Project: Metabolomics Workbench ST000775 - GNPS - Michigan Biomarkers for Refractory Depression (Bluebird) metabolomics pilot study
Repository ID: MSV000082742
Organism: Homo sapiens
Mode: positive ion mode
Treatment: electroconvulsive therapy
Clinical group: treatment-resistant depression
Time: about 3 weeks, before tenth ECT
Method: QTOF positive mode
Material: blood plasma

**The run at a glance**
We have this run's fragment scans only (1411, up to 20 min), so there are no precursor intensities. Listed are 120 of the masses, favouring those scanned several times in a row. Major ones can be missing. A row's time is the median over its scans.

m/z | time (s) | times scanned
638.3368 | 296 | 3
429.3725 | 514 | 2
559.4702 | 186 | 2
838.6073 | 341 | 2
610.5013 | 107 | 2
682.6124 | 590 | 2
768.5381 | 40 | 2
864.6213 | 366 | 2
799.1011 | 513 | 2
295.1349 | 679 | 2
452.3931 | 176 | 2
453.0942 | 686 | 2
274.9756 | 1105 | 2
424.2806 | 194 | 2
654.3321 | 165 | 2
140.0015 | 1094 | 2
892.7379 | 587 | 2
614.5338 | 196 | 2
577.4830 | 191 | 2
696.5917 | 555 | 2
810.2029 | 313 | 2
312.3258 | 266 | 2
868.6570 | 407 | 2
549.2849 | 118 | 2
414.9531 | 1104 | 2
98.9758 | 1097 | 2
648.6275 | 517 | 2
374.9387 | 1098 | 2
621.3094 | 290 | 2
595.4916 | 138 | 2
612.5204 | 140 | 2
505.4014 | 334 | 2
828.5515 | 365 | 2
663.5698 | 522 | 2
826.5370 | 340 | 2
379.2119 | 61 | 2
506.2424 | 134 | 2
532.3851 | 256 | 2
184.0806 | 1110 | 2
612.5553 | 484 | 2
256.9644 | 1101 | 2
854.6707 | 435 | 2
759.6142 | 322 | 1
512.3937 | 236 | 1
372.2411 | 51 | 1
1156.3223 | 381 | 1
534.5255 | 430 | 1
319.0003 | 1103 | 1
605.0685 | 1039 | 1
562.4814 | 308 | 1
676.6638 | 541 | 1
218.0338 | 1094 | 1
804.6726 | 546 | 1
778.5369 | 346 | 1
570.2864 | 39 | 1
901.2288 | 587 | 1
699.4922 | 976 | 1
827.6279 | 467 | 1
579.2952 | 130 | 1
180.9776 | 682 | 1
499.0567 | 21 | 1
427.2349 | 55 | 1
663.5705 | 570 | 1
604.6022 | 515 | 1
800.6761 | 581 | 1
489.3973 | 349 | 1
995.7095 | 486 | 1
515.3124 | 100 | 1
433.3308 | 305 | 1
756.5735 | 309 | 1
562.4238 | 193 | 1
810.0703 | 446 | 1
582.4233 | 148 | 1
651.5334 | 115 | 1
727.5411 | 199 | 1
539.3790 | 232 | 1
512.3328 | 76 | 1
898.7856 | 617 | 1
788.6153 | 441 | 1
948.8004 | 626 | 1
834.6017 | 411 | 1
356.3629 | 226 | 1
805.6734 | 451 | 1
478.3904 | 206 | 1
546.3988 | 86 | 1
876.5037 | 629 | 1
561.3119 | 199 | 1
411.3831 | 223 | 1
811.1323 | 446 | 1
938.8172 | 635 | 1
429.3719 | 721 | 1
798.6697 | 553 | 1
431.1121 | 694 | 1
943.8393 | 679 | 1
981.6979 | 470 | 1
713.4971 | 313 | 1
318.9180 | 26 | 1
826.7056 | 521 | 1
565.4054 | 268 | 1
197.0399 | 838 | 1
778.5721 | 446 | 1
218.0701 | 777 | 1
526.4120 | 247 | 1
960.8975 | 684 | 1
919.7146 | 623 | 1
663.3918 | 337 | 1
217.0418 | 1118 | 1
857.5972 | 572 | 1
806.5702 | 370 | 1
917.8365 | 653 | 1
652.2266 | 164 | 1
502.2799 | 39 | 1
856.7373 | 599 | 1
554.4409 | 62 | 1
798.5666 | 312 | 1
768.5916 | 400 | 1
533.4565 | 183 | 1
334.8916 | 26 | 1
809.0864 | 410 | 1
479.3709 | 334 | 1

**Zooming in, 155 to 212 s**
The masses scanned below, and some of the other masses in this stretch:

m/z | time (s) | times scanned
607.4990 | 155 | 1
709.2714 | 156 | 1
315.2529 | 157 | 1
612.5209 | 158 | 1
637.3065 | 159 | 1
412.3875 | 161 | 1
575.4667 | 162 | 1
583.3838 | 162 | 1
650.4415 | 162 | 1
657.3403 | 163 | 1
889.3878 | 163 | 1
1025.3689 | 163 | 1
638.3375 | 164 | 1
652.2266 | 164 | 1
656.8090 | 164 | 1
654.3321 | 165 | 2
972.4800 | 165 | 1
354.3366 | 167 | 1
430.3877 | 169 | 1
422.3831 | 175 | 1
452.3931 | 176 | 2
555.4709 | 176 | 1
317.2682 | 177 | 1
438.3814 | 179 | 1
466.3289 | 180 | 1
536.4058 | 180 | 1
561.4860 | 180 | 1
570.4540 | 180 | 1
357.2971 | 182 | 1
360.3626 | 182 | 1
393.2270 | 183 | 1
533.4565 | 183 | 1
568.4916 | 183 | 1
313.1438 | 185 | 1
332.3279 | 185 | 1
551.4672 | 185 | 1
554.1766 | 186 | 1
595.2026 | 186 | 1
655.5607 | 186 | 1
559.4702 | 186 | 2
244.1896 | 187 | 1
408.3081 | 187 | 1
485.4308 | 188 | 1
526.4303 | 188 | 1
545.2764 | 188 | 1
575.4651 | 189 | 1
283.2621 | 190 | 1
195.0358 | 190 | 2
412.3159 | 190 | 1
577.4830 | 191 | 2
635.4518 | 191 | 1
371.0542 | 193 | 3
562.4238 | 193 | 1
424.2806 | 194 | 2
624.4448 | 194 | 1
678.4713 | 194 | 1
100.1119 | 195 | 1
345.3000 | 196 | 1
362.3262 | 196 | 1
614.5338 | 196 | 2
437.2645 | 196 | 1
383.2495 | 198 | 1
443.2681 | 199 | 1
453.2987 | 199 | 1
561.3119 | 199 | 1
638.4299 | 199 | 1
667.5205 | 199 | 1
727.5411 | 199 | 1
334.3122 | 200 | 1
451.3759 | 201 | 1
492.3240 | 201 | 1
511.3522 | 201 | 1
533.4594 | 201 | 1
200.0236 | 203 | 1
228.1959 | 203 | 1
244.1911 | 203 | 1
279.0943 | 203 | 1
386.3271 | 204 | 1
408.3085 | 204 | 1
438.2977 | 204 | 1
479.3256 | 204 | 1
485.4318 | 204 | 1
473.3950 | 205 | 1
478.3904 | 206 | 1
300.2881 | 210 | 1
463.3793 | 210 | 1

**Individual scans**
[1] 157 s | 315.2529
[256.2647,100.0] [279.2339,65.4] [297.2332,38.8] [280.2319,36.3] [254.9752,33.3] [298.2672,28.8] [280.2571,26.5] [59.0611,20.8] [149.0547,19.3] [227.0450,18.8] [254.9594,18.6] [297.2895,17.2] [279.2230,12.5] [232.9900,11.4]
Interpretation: Best ion formula, uncertain: C18H35O4+.

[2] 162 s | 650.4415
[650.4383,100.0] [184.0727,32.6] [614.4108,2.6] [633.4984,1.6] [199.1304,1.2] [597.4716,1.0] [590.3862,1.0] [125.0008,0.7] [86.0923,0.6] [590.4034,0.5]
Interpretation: Tentatively the lipid PC 25:1;O (C33H64NO9P, [M+H]+). (p = 0.53).
Peak assignments:
  650.4383 = precursor
  184.0727 = C5H15NO4P+

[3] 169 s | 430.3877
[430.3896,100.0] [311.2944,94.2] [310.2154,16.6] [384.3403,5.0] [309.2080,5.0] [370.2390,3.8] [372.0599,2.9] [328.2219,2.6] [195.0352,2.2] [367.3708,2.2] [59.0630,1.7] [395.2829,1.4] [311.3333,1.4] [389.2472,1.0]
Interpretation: Composition C25H52NO4+; not identified further. A better scan would help confirm this. (p = 0.91).
Peak assignments:
  430.3896 = precursor
  311.2944 = C20H39O2+
Ranked candidates:
  2-[2-[2-(methylamino)ethoxy]ethoxy]ethyl octadecanoate, CCCCCCCCCCCCCCCCCC(=O)OCCOCCOCCNC as [M+H]+: 6%
  bis(2-hydroxyethyl)-methyl-(2-octadecanoyloxyethyl)azanium, CCCCCCCCCCCCCCCCCC(=O)OCC[N+](C)(CCO)CCO as [M]+: 4%
  none of these: 90%

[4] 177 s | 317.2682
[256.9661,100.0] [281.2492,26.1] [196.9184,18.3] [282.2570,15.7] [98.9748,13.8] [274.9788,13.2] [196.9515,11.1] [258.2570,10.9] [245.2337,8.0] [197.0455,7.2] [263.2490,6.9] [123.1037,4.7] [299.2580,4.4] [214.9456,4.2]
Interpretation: Likely formula C18H36O4 ([M+H]+, ion C18H37O4+). Much of the strong signal is not assigned to this ion.

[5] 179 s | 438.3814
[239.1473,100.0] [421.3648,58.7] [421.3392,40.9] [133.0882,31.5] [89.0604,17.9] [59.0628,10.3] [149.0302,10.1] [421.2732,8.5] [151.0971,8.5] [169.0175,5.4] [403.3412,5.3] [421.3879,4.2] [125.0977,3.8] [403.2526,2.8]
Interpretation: Composition C23H52NO6+; not identified further. A better scan would help confirm this.

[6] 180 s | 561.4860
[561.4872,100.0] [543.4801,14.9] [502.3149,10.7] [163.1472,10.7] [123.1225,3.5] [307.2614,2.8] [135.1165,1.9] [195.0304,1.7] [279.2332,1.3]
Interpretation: Best ion formula, uncertain: C36H65O4+.

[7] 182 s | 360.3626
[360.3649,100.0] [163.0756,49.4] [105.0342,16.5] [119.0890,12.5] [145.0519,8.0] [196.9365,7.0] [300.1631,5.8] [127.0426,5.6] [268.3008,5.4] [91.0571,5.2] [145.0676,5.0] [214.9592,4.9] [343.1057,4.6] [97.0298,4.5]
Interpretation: Best ion formula, uncertain: C25H46N+. The call may need more than this one scan.

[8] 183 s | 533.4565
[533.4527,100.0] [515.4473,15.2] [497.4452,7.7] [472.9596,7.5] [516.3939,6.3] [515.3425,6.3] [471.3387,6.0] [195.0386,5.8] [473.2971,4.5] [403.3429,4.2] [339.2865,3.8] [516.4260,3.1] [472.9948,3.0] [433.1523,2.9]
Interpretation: Neutral losses: H2O to 515.4473.

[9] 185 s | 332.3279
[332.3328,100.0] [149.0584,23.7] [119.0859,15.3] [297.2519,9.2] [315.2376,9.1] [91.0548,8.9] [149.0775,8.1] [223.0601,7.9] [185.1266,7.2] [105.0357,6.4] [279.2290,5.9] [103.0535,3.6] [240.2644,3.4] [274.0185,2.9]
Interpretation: By mass alone: 119.0859 C9H11+, 103.0535 C8H7+, 91.0548 C7H7+.

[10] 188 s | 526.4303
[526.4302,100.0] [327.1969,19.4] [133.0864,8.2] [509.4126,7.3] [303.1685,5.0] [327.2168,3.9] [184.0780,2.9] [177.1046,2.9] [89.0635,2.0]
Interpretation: Composition C27H60NO8+; not identified further. A better scan would help confirm this.

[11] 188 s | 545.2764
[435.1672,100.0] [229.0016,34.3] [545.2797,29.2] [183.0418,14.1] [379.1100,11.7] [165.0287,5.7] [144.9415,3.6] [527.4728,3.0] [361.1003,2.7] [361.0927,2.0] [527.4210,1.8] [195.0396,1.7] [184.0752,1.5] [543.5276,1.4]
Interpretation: Ranked ion formulas (unconfirmed): C25H48NaO7P2+, score 0.16.

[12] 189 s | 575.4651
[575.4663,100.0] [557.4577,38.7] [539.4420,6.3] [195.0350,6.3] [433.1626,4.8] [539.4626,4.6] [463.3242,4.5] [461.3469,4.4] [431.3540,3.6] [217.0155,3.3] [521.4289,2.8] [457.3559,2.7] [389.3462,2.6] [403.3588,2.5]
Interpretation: Best ion formula, uncertain: C36H63O5+. (p = 0.74).
Peak assignments:
  575.4663 = precursor
  557.4577 = C36H61O4+
  431.3540 = C28H47O3+
  403.3588 = C27H47O2+

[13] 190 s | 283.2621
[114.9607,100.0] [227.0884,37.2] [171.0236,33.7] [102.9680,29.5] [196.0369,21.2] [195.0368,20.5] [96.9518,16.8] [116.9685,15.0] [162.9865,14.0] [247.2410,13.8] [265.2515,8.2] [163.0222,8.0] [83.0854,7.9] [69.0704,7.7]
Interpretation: Composition C18H35O2+; not identified further. Much of the strong signal is not assigned to this ion.

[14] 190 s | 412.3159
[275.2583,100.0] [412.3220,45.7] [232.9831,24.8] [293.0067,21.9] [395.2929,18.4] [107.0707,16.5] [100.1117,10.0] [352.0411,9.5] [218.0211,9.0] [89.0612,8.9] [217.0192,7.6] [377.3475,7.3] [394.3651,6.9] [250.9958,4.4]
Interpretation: Ranked ion formulas (unconfirmed): C22H42N3O4+, score 0.90. If right, neutral C22H41N3O4, [M+H]+. Assuming C22H42N3O4+: fragments: 395.2929 C22H39N2O4+, 275.2583 C16H35O3+, 107.0707 C4H11O3+, 100.1117 C6H14N+.

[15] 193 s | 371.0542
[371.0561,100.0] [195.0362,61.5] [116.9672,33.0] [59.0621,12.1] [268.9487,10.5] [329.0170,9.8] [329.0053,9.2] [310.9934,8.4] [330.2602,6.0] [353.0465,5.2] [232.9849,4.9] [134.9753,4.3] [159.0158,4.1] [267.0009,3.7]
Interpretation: Likely metal adduct ion. (p = 0.78)

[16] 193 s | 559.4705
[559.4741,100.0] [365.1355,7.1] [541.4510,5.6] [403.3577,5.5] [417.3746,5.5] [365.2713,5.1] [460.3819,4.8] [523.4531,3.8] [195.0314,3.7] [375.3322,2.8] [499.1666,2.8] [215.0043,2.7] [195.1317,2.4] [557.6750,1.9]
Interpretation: Neutral losses: 2 H2O to 523.4531.

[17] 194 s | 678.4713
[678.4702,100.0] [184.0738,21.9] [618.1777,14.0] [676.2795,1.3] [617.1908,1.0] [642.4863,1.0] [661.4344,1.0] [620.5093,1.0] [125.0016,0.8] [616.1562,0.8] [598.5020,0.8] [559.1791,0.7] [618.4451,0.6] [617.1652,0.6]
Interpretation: Tentatively the lipid PC 27:1;O (C35H68NO9P, [M+H]+). (p = 0.66).
Peak assignments:
  678.4702 = precursor
  184.0738 = C5H15NO4P+

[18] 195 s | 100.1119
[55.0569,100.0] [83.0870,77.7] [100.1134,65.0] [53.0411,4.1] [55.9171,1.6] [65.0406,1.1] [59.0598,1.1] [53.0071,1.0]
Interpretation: Composition C6H14N+; not identified further. A better scan would help confirm this.

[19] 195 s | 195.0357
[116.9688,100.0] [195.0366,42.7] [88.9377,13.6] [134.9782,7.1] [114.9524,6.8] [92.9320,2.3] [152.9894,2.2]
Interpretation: Likely inorganic or metal-containing ion. (p = 0.80)

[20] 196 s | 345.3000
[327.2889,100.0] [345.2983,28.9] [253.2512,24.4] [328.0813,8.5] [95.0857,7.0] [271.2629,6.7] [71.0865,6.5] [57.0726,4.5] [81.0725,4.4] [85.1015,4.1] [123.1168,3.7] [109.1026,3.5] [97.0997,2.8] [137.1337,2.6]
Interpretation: Best ion formula, uncertain: C20H41O4+. A better scan would help confirm this. (p = 0.73).
Peak assignments:
  345.2983 = precursor
  327.2889 = C20H39O3+
  271.2629 = C17H35O2+
  95.0857 = C7H11+
  85.1015 = C6H13+
  71.0865 = C5H11+

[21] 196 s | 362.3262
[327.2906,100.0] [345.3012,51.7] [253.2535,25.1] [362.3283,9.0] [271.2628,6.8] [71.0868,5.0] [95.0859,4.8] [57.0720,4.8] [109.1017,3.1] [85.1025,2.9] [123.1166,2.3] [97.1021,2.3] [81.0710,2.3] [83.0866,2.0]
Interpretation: Probably MG 17:0, C20H40O4, as [M+NH4]+. (p = 0.83).
Peak assignments:
  362.3283 = precursor
  345.3012 = C20H41O4+
  327.2906 = C20H39O3+
  271.2628 = C17H35O2+
  253.2535 = C17H33O+
  95.0859 = C7H11+

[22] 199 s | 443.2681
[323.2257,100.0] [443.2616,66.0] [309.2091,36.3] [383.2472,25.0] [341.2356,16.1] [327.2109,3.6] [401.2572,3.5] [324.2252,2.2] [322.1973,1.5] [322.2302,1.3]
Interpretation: Ranked ion formulas (unconfirmed): C29H35N2O2+, score 0.32; C21H39N4O4S+, score 0.11. Neutral losses: C2H4O2 to 383.2472.

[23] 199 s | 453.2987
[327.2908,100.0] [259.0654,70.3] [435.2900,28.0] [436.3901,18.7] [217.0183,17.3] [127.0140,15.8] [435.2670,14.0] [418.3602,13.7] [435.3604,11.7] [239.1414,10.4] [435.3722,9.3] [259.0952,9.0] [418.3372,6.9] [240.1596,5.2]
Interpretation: Best ion formula, uncertain: C22H46O7P+. A better scan would help confirm this.

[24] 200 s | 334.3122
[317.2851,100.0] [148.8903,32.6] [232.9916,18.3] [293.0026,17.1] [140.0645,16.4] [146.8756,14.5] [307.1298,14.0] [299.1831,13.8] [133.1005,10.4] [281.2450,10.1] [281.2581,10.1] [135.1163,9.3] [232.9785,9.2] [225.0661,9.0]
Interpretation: Composition C22H40NO+; not identified further. A better scan would help confirm this.

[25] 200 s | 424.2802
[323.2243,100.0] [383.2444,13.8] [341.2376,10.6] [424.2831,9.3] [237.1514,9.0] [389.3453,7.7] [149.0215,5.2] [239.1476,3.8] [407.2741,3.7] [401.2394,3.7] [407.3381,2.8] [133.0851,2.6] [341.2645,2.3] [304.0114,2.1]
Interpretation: Ranked ion formulas (unconfirmed): C22H38N3O5+, score 0.10.

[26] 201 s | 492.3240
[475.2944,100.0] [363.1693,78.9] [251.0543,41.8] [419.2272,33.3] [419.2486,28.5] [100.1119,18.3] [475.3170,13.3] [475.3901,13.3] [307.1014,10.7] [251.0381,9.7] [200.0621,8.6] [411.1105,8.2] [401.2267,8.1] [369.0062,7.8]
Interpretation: Best ion formula, uncertain: C28H47NO4P+. A better scan would help confirm this.

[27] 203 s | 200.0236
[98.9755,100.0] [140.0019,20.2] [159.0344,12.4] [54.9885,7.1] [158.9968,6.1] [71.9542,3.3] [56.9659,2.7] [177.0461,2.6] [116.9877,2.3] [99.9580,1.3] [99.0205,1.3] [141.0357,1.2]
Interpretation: Likely calcium adduct ion: CaC6H10NO4+. (p = 0.80)

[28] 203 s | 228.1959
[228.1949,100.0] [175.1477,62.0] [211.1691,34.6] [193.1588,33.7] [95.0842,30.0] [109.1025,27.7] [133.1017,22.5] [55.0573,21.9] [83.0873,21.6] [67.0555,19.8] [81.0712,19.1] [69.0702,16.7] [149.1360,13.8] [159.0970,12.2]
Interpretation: Composition C13H26NO2+; not identified further.

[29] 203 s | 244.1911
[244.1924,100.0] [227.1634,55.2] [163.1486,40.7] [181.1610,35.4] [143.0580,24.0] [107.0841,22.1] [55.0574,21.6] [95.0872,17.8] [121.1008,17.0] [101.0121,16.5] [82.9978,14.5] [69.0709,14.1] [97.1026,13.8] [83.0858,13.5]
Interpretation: Composition C13H26NO3+; not identified further. A better scan would help confirm this.

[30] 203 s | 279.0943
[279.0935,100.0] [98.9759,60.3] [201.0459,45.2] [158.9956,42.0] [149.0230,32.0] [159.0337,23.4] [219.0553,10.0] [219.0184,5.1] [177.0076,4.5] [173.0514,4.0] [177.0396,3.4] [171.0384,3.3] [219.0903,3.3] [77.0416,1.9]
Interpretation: Composition C18H16OP+; not identified further. Much of the strong signal is not assigned to this ion.

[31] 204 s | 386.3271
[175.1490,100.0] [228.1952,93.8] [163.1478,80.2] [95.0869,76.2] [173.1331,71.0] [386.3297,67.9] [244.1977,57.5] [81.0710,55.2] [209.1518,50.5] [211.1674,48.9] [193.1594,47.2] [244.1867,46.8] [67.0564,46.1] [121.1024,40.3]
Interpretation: Ranked ion formulas (unconfirmed): C22H44NO4+, score 0.32. By mass alone: 173.1331 C13H17+, 163.1478 C12H19+.

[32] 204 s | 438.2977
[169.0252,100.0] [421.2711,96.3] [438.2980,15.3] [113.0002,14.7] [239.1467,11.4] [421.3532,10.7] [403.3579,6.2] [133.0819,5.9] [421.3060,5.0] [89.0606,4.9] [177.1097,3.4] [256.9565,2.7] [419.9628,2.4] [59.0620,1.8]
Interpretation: Best ion formula, uncertain: C21H45NO6P+. The call may need more than this one scan.

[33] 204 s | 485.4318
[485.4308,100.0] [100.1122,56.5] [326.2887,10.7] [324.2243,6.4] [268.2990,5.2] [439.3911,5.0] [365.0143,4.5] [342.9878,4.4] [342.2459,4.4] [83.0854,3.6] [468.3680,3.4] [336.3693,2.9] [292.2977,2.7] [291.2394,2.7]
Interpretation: Ranked ion formulas (unconfirmed): C28H57N2O4+, score 0.35. By mass alone: 100.1122 C6H14N+, 83.0854 C6H11+.

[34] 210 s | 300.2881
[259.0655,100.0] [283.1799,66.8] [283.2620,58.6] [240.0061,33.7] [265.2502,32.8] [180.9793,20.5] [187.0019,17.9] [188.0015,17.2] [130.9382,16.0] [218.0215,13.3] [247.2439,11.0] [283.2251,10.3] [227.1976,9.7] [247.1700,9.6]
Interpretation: Neutral losses: NH3 to 283.2620.

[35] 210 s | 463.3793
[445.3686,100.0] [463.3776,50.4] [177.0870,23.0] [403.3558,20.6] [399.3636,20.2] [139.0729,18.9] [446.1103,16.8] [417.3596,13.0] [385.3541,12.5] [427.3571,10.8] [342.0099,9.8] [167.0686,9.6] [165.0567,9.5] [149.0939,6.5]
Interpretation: Best ion formula, uncertain: C29H51O4+. A better scan would help confirm this. (p = 0.69).
Peak assignments:
  463.3776 = precursor
  445.3686 = C29H49O3+
  427.3571 = C29H47O2+
  403.3558 = C27H47O2+
  399.3636 = C28H47O+
Ranked candidates for C29H50O4 [M+H]+:
  Alpha-Tocospiro A, CC(=O)C1(O)C(C)=C(C)C(=O)C12CCC(C)(CCCC(C)CCCC(C)CCCC(C)C)O2: 9%
  6-henicosyl-2,4-dihydroxy-3-methylbenzoic acid, CCCCCCCCCCCCCCCCCCCCCc1cc(O)c(C)c(O)c1C(=O)O: 4%
  CC1=C(CCC(C)(O)CCCC(C)CCCC(C)CCCC(C)C)C(=O)C2(C)OC2(C)C1=O: 4%
  CC(=O)C12OC(C)(CCCC(C)CCCC(C)CCCC(C)C)CCC1(O)C(=O)C(C)=C2C: 3%
  CC1=C(C)C(=O)C2(CCC(C)(O)CCCC(C)CCCC(C)CCCC(C)C)OC2(C)C1=O: 3%
  none of these: 77%

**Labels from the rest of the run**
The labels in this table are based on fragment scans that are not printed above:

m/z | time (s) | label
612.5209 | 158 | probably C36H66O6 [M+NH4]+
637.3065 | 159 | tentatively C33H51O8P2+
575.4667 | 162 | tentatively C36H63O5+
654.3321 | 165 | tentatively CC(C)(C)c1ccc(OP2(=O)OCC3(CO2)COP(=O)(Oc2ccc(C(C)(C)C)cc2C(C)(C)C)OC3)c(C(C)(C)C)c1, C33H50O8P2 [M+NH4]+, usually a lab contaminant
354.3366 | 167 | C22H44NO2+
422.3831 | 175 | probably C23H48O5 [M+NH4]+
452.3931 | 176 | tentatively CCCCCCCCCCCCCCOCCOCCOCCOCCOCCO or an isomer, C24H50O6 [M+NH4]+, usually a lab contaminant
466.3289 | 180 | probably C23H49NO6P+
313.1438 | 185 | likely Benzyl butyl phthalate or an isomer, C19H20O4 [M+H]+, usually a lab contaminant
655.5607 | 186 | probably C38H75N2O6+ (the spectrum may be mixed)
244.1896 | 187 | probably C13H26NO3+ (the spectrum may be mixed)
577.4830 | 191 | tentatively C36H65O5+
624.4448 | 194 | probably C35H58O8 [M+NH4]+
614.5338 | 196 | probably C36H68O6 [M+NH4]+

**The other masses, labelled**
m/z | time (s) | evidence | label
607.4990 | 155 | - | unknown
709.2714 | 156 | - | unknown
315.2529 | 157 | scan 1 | tentatively C18H35O4+
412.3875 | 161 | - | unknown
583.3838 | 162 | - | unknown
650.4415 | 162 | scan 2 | tentatively PC 25:1;O, C33H64NO9P [M+H]+
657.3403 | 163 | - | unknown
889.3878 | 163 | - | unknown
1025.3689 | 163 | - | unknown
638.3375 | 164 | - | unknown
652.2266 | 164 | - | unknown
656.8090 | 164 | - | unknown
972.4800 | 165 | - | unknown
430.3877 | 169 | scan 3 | probably C25H52NO4+
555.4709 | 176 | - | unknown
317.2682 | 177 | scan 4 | probably C18H36O4 [M+H]+ (the spectrum may be mixed)
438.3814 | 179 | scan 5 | probably C23H52NO6+
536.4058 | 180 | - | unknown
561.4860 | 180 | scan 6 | tentatively C36H65O4+
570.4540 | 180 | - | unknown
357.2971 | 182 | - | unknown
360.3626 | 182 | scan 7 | tentatively C25H46N+
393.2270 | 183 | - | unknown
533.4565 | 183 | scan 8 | unknown
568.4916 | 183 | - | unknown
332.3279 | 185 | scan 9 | unknown
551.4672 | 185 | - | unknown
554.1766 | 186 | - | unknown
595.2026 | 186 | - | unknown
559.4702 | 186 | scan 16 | unknown
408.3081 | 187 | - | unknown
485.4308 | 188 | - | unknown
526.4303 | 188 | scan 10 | probably C27H60NO8+
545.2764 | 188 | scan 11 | unknown
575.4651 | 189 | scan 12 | tentatively C36H63O5+
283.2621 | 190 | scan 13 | probably C18H35O2+ (the spectrum may be mixed)
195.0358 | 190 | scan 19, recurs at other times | probably an inorganic or metal-containing ion (perhaps background, or a peak's tail)
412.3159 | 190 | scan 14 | unknown
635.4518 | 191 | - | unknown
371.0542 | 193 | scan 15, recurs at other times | probably a metal adduct ion (perhaps background, or a peak's tail)
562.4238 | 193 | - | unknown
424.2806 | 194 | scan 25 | unknown
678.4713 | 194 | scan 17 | tentatively PC 27:1;O, C35H68NO9P [M+H]+
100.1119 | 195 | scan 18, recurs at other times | probably C6H14N+ (perhaps background, or a peak's tail)
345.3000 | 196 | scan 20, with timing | probably [M+H]+ of the molecule that gives 362.3262 (likely MG 17:0)
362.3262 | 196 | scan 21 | likely MG 17:0, C20H40O4 [M+NH4]+
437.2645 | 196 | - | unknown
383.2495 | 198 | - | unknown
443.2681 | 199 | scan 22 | unknown
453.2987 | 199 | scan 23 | tentatively C22H46O7P+
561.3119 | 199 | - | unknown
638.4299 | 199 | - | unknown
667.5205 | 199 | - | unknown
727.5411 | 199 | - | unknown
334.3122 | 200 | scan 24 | probably C22H40NO+
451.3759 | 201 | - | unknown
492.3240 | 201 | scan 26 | tentatively C28H47NO4P+
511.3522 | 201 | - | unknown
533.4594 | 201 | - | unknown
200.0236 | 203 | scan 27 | probably a calcium adduct ion
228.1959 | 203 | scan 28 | probably C13H26NO2+
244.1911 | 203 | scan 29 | probably C13H26NO3+
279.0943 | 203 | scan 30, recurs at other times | probably C18H16OP+ (the spectrum may be mixed) (perhaps background, or a peak's tail)
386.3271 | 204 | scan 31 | unknown
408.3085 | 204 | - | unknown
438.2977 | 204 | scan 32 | tentatively C21H45NO6P+
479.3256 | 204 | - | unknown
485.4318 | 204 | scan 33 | unknown
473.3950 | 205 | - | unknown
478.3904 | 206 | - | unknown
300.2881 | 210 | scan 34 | unknown
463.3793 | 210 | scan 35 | tentatively C29H51O4+

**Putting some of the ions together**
- At 196 s, 2 masses probably come from one molecule, likely MG 17:0 (C20H40O4): 362.3262 [M+NH4]+ and 345.3000 [M+H]+.